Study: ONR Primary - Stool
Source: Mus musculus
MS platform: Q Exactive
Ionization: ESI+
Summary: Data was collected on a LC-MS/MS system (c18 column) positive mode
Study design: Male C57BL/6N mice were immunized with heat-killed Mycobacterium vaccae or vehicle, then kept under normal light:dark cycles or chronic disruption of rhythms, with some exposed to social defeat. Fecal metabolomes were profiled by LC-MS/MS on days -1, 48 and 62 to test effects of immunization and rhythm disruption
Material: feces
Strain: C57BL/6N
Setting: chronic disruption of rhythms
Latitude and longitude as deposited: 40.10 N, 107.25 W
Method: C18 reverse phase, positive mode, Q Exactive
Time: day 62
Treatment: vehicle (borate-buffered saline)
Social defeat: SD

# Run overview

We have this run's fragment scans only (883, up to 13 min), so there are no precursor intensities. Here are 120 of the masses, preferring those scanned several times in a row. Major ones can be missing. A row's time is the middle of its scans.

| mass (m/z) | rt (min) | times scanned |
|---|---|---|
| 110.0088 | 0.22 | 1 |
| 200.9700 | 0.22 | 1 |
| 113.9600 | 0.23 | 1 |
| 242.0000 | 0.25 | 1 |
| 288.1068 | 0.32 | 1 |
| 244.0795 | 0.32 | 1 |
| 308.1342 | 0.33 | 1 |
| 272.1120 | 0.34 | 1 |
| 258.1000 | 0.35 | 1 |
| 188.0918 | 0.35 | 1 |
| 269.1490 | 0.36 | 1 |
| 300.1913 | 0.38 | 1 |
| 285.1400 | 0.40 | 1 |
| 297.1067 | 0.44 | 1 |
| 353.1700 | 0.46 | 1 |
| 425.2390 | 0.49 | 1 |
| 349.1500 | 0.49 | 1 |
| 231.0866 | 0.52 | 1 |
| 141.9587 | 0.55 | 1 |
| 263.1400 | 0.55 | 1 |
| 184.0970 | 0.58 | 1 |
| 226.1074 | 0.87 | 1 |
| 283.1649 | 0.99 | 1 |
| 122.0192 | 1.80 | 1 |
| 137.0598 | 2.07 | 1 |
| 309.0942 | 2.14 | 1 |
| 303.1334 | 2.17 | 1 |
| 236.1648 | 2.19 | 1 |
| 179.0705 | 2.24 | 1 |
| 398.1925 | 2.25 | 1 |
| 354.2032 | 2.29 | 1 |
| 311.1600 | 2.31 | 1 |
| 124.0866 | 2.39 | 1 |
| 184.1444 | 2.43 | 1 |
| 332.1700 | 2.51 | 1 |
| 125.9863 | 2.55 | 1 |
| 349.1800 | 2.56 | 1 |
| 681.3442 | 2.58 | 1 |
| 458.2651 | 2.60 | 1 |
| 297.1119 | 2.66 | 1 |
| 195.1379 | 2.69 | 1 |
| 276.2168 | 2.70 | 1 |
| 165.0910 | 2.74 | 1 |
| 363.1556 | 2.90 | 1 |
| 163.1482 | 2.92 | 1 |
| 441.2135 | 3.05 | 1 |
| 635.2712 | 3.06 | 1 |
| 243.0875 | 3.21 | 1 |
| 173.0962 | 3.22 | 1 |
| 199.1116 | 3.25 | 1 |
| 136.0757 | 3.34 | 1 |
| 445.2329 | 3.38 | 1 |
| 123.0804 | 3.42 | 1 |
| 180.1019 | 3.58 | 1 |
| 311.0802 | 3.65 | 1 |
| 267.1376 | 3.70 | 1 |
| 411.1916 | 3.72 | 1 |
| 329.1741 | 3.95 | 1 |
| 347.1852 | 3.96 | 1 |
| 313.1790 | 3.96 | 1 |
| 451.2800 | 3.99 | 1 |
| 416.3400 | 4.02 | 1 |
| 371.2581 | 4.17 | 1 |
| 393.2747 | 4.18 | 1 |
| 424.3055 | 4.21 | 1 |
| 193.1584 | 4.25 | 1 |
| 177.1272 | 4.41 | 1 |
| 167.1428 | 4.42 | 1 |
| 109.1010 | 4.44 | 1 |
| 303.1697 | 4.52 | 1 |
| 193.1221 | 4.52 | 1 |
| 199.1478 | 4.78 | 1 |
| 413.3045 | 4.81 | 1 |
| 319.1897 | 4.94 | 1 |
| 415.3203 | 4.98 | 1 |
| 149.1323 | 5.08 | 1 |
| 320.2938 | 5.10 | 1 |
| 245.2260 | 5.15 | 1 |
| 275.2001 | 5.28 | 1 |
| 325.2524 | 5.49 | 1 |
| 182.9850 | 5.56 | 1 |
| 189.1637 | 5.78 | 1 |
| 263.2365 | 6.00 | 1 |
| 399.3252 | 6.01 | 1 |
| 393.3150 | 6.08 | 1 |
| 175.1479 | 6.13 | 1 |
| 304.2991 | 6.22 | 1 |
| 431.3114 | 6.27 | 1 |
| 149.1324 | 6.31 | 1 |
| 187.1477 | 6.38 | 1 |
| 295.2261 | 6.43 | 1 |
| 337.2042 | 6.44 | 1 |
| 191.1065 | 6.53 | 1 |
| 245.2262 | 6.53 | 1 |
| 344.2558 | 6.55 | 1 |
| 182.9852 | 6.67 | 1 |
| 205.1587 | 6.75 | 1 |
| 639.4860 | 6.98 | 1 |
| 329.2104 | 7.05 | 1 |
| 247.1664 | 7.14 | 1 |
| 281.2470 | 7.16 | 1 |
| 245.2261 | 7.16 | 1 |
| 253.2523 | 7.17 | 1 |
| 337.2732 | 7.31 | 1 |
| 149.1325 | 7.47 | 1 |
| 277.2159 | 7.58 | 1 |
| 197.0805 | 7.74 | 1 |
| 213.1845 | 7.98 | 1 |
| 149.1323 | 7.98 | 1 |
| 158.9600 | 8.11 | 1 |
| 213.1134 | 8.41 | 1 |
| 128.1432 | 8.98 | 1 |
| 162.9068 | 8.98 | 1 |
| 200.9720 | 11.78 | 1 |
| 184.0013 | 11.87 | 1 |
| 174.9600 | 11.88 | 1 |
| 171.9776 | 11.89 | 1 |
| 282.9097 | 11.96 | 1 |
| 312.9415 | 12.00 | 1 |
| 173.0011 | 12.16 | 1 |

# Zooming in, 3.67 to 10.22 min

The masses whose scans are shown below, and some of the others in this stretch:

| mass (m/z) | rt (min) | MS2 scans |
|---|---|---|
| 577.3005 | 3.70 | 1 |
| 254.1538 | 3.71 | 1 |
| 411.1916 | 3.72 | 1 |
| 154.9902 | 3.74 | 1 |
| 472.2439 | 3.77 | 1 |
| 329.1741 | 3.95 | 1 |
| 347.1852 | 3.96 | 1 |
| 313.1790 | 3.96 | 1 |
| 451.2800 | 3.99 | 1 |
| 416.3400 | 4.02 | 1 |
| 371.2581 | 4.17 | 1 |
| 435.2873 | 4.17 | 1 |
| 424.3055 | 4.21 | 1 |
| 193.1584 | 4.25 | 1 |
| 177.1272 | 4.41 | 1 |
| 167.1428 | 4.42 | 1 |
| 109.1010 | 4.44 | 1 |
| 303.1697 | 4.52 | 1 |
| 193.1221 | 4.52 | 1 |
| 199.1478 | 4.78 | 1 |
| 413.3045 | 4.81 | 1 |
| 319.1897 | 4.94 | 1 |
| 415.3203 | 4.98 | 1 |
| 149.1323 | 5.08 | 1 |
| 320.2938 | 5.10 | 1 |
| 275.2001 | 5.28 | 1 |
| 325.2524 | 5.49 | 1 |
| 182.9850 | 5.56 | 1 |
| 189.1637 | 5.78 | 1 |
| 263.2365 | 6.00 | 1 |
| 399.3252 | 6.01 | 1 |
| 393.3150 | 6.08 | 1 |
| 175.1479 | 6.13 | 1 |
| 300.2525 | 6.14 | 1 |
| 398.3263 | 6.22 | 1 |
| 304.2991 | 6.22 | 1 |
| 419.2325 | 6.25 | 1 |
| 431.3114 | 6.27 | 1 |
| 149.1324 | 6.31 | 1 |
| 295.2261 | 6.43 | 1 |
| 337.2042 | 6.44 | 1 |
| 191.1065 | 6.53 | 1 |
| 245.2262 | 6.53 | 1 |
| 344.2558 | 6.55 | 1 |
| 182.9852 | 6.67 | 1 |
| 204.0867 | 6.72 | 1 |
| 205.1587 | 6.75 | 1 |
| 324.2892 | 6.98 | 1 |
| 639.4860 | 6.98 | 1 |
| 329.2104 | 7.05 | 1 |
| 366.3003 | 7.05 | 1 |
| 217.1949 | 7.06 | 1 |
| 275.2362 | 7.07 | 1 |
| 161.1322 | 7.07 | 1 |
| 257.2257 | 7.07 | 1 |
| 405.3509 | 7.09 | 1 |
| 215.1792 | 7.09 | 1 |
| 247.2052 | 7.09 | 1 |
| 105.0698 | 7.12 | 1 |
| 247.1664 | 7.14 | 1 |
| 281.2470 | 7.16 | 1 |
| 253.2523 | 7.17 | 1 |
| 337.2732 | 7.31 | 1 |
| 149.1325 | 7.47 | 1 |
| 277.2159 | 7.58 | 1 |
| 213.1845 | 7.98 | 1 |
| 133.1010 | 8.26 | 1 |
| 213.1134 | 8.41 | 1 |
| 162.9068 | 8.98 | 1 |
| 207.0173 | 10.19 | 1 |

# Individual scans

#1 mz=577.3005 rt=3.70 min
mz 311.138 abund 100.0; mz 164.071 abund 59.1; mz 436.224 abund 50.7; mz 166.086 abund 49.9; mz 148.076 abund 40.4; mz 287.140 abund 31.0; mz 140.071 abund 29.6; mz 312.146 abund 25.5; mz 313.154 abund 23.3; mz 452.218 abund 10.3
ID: Tentative composition C32H41N4O6+. (p = 0.58).
Peaks: 140.071 C7H10NO2+; 148.076 C9H10NO+; 164.071 C9H10NO2+; 166.086 C9H12NO2+; 287.140 C16H19N2O3+; 311.138 C18H19N2O3+; 312.146 C15H22NO6+; 313.154 C18H21N2O3+; 436.224 C25H30N3O4+; 452.218 C25H30N3O5+

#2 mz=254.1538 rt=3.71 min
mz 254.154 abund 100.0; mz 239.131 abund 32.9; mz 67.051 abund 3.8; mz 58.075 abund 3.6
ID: Likely formula C17H19NO ([M+H]+, ion C17H20NO+). (p = 0.76).
Peaks: 239.131 C16H17NO+•; 254.154 C17H20NO+ (precursor)

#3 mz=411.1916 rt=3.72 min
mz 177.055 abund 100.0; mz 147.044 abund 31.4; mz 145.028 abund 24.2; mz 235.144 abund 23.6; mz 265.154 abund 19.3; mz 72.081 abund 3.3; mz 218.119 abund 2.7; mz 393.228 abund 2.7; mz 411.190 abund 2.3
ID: [M+H]+ of C23H26N2O5, probably COc1cc(C=CC(=O)NCCCCNC(=O)C=Cc2ccc(O)cc2)ccc1O. (p = 0.72).
Peaks: 145.028 C9H5O2+; 147.044 C9H7O2+ coumaroyl acylium; 177.055 C10H9O3+ feruloyl acylium; 235.144 C13H19N2O2+; 265.154 C14H21N2O3+; 411.190 C23H27N2O5+ (precursor)
Ranked candidates for C23H26N2O5 [M+H]+: COc1cc(C=CC(=O)NCCCCNC(=O)C=Cc2ccc(O)cc2)ccc1O, p=72%; Coumaroyl feruloylputrescine, COc1cc(C=CC(=O)N(CCCCN)C(=O)C=Cc2ccc(O)cc2)ccc1O, p=4%; none of these, p=24%

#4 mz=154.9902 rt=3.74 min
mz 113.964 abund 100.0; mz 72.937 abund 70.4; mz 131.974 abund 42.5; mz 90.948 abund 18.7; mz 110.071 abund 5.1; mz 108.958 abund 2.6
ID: Reads as inorganic or metal-containing ion. (p = 0.80)

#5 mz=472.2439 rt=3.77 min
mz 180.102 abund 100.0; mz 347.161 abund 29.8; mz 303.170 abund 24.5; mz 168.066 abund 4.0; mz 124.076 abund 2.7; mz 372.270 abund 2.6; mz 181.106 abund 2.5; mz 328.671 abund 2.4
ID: Ranked ion formulas (unconfirmed): C25H34N3O6+, score 0.47. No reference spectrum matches.

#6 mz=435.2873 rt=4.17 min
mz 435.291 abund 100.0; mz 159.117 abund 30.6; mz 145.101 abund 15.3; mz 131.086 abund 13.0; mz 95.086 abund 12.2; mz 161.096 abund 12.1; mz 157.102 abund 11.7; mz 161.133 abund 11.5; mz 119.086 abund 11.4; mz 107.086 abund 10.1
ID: Small ions: 159.117 C12H15+, 157.102 C12H13+, 145.101 C11H13+, 131.086 C10H11+, 119.086 C9H11+, 107.086 C8H11+, 95.086 C7H11+. No confident formula. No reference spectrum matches.

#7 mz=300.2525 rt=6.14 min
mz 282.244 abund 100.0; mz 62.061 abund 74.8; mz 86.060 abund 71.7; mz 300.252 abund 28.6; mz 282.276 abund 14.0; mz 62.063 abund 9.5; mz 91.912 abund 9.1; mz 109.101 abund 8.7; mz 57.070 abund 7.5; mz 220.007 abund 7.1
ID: Likely formula C17H33NO3 ([M+H]+, ion C17H34NO3+). (p = 0.84).
Peaks: 57.070 C4H9+; 62.061 C2H8NO+; 86.060 C4H8NO+; 109.101 C8H13+; 282.244 C17H32NO2+ (loss of H2O); 300.252 C17H34NO3+ (precursor)
Ranked candidates for C17H33NO3 [M+H]+: CCCCCCCCCCCCC(=O)CC(=O)NCCO (in silico), p=6%; 2-[methyl(tetradecanoyl)amino]acetic acid, CCCCCCCCCCCCCC(=O)N(C)CC(=O)O, p=3%; CCCCC(=O)CCCCCCCCCC(=O)NCCO (in silico), p=3%; none of these, p=88%

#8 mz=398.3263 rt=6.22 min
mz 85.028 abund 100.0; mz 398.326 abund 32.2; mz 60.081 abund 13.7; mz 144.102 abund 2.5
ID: Composition C23H44NO4+; not identified further. (p = 1.00).
Peaks: 60.081 C3H10N+; 85.028 C4H5O2+; 398.326 C23H44NO4+ (precursor)

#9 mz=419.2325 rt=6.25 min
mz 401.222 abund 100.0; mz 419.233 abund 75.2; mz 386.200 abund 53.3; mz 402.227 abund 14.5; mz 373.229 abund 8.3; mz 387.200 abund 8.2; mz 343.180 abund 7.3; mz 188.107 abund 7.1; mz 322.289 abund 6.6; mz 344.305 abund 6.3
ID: Tentative composition C26H31N2O3+. This scan alone may not settle the call. (p = 0.80).
Peaks: 188.107 C12H14NO+; 343.180 C23H23N2O+ (loss of C3H8O2); 373.229 C25H29N2O+ (loss of CH2O2); 386.200 C25H26N2O2+•; 401.222 C26H29N2O2+ (loss of H2O); 419.233 C26H31N2O3+ (precursor)

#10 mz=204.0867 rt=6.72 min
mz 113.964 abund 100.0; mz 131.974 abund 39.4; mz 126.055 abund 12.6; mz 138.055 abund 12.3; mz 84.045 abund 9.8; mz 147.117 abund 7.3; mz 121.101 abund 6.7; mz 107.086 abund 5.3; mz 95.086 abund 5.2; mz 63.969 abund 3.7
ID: Composition C8H14NO5+; not identified further. Some main peaks are unassigned, so the spectrum may be mixed.

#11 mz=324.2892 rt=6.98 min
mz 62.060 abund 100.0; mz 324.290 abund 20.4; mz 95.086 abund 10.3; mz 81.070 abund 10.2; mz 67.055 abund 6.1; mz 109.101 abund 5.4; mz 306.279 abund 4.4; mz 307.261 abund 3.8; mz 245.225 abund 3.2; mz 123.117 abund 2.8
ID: [M+H]+ of NAE 18:2, C20H37NO2. (p = 0.98).
Peaks: 62.060 C2H8NO+; 67.055 C5H7+; 81.070 C6H9+; 95.086 C7H11+; 109.101 C8H13+; 306.279 C20H36NO+ (loss of H2O); 324.290 C20H38NO2+ (precursor)

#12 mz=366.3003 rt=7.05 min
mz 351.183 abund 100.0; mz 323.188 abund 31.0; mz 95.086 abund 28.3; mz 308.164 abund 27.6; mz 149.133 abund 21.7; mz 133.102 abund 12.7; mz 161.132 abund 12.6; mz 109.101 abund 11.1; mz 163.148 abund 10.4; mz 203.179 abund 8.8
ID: Tentative composition C22H40NO3+.

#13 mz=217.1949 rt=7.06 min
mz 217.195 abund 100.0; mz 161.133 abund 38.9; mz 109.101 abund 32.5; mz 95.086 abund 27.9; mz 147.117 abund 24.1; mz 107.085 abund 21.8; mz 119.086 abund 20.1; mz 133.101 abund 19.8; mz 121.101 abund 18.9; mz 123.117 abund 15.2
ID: Composition C16H25+; not identified further. (p = 1.00).
Peaks: 95.086 C7H11+; 107.085 C8H11+; 109.101 C8H13+; 119.086 C9H11+ (loss of C7H14); 121.101 C9H13+ (loss of C7H12); 123.117 C9H15+ (loss of C7H10); 133.101 C10H13+ (loss of C6H12); 147.117 C11H15+ (loss of C5H10); 161.133 C12H17+ (loss of C4H8); 217.195 C16H25+ (precursor)

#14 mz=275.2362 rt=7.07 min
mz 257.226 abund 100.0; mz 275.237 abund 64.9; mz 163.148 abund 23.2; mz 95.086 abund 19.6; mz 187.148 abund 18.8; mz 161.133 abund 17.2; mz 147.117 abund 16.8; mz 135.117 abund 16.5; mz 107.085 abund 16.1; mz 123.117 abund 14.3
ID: Composition C19H31O+; not identified further. (p = 1.00).
Peaks: 95.086 C7H11+; 107.085 C8H11+; 123.117 C9H15+; 135.117 C10H15+; 147.117 C11H15+; 161.133 C12H17+; 163.148 C12H19+; 187.148 C14H19+ (loss of C5H12O); 257.226 C19H29+ (loss of H2O); 275.237 C19H31O+ (precursor)

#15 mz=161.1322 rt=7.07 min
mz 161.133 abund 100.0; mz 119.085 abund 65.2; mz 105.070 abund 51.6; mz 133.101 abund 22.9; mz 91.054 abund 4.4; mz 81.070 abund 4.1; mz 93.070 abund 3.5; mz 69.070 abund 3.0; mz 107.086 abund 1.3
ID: Composition C12H17+; not identified further. (p = 0.99).
Peaks: 69.070 C5H9+ (loss of C7H8); 81.070 C6H9+ (loss of C6H8); 91.054 C7H7+ (loss of C5H10); 93.070 C7H9+ (loss of C5H8); 105.070 C8H9+ (loss of C4H8); 119.085 C9H11+ (loss of C3H6); 133.101 C10H13+ (loss of C2H4); 161.133 C12H17+ (precursor)

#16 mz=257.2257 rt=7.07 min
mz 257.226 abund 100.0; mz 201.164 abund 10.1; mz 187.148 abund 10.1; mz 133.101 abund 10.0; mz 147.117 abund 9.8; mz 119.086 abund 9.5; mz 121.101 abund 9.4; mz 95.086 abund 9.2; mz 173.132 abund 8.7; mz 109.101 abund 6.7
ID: Composition C19H29+; not identified further. (p = 1.00).
Peaks: 95.086 C7H11+; 109.101 C8H13+; 119.086 C9H11+; 121.101 C9H13+; 133.101 C10H13+; 147.117 C11H15+; 173.132 C13H17+ (loss of C6H12); 187.148 C14H19+ (loss of C5H10); 201.164 C15H21+ (loss of C4H8); 257.226 C19H29+ (precursor)

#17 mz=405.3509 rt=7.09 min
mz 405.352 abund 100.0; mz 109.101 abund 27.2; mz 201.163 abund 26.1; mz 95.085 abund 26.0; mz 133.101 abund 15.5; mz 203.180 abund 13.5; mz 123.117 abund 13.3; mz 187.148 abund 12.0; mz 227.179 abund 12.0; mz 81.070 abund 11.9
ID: Composition C30H45+; not identified further. (p = 0.98).
Peaks: 81.070 C6H9+; 95.085 C7H11+; 109.101 C8H13+; 123.117 C9H15+; 133.101 C10H13+; 187.148 C14H19+; 201.163 C15H21+; 203.180 C15H23+; 227.179 C17H23+; 405.352 C30H45+ (precursor)

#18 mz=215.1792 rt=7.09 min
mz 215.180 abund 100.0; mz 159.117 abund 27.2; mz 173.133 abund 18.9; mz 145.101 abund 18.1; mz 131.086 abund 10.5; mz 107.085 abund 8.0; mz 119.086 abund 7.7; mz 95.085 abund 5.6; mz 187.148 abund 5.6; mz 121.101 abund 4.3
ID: Composition C16H23+; not identified further. (p = 1.00).
Peaks: 95.085 C7H11+; 107.085 C8H11+; 119.086 C9H11+ (loss of C7H12); 121.101 C9H13+ (loss of C7H10); 131.086 C10H11+ (loss of C6H12); 145.101 C11H13+ (loss of C5H10); 159.117 C12H15+ (loss of C4H8); 173.133 C13H17+ (loss of C3H6); 187.148 C14H19+ (loss of C2H4); 215.180 C16H23+ (precursor)

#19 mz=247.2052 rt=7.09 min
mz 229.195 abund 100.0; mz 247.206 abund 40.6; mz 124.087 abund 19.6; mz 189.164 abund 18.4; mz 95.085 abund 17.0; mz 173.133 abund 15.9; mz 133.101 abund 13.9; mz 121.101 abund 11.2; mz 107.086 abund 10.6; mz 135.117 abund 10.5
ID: Composition C17H27O+; not identified further. (p = 1.00).
Peaks: 95.085 C7H11+; 107.086 C8H11+; 121.101 C9H13+; 133.101 C10H13+; 135.117 C10H15+; 173.133 C13H17+ (loss of C4H10O); 189.164 C14H21+ (loss of C3H6O); 229.195 C17H25+ (loss of H2O); 247.206 C17H27O+ (precursor)
Ranked candidates for C17H26O [M+H]+: CC(=O)CC1(C)C2CC3(CC=C2C)C(C)CCC13, p=13%; CCC=CCC=CCC=CCC=CCCC(C)=O (in silico), p=3%; none of these, p=84%

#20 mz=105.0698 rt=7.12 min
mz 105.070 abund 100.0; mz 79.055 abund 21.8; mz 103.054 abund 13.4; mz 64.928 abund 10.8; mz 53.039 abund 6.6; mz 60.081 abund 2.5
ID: Composition C8H9+; not identified further. (p = 1.00).
Peaks: 53.039 C4H5+ (loss of C4H4); 79.055 C6H7+ (loss of C2H2); 105.070 C8H9+ (precursor)

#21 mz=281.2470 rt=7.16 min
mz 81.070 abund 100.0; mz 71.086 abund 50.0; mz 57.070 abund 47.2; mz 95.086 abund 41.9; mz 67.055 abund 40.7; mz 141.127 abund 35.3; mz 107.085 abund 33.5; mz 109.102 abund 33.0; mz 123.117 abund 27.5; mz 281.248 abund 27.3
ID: Composition C18H33O2+; not identified further. (p = 1.00).
Peaks: 57.070 C4H9+; 67.055 C5H7+; 71.086 C5H11+; 81.070 C6H9+; 95.086 C7H11+; 107.085 C8H11+; 109.102 C8H13+; 123.117 C9H15+; 141.127 C9H17O+; 281.248 C18H33O2+ (precursor)

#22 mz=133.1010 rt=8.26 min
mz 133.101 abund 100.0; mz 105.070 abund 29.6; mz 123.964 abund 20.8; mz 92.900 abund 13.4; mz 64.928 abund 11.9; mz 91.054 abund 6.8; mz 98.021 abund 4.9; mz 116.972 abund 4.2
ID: Composition C10H13+; not identified further.

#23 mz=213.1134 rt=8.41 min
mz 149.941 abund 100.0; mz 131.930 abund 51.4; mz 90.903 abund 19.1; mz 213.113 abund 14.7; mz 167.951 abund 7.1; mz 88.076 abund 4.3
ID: Reads as inorganic or metal-containing ion. (p = 0.80)

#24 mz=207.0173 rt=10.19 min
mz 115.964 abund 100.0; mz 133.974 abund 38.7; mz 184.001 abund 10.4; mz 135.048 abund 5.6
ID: Reads as inorganic or metal-containing ion. (p = 0.80)

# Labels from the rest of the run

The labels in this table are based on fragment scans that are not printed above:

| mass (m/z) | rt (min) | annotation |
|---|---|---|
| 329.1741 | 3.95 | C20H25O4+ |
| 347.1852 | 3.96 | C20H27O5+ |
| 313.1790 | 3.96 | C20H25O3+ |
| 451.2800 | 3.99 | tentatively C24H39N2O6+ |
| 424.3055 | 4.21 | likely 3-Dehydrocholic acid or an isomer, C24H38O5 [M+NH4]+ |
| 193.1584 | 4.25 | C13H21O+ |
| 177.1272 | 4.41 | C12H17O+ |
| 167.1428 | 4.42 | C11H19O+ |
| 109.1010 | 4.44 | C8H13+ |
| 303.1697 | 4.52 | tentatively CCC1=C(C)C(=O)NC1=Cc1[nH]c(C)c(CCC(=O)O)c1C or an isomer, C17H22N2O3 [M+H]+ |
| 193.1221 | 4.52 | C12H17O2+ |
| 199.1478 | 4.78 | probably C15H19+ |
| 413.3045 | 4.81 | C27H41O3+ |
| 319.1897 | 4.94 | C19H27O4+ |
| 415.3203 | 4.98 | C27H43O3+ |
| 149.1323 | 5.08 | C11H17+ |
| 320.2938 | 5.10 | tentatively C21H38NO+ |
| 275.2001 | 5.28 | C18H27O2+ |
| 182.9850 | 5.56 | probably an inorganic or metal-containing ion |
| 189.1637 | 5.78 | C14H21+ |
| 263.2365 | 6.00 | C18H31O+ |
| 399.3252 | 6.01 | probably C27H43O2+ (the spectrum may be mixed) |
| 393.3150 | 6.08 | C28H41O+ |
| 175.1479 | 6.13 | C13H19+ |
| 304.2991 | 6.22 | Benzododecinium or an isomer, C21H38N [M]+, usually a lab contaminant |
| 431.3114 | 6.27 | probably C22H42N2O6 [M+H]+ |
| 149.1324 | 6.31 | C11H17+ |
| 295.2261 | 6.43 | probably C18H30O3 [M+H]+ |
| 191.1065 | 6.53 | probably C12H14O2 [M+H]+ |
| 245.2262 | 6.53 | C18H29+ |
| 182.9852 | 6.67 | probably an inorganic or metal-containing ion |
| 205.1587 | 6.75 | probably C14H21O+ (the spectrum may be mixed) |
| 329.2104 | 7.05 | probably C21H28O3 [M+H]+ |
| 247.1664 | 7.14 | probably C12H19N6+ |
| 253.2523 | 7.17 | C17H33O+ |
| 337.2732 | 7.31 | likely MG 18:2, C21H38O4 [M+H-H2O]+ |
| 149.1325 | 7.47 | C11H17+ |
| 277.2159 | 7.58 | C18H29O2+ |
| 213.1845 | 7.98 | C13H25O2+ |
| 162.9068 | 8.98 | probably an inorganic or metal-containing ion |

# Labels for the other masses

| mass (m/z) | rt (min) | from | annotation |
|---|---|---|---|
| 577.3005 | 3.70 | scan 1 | tentatively C32H41N4O6+ |
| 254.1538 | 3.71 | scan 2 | probably C17H19NO [M+H]+ |
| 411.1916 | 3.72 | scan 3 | likely COc1cc(C=CC(=O)NCCCCNC(=O)C=Cc2ccc(O)cc2)ccc1O, C23H26N2O5 [M+H]+ |
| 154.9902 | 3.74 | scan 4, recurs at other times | probably an inorganic or metal-containing ion (perhaps background, or a peak's tail) |
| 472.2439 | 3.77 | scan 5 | unlabelled |
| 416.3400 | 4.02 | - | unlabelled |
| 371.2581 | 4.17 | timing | probably [M+H-2H2O]+ of the molecule that gives 424.3055 (likely 3-Dehydrocholic acid or an isomer) |
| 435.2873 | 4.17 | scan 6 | unlabelled |
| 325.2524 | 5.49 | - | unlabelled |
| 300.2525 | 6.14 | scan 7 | probably C17H33NO3 [M+H]+ |
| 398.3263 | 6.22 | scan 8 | C23H44NO4+ |
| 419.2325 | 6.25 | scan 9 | tentatively C26H31N2O3+ |
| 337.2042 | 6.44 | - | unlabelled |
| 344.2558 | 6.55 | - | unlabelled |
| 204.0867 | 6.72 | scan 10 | probably C8H14NO5+ (the spectrum may be mixed) |
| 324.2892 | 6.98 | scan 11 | NAE 18:2, C20H37NO2 [M+H]+ |
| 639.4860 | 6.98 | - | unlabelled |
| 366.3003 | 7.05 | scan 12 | tentatively C22H40NO3+ |
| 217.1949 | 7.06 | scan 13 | C16H25+ |
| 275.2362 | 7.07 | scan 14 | C19H31O+ |
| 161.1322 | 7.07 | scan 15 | C12H17+ |
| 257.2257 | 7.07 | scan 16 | C19H29+ |
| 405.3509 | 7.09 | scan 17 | C30H45+ |
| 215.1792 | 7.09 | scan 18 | C16H23+ |
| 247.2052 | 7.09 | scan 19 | C17H27O+ |
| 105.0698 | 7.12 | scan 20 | C8H9+ |
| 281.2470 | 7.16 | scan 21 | C18H33O2+ |
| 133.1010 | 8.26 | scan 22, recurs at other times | probably C10H13+ (perhaps background, or a peak's tail) |
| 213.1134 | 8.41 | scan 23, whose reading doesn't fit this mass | unlabelled |
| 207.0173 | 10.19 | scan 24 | probably an inorganic or metal-containing ion |

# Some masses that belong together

- At 4.21 min, 2 masses probably come from one molecule, likely 3-Dehydrocholic acid or an isomer (C24H38O5): 424.3055 [M+NH4]+ and 371.2581 [M+H-2H2O]+.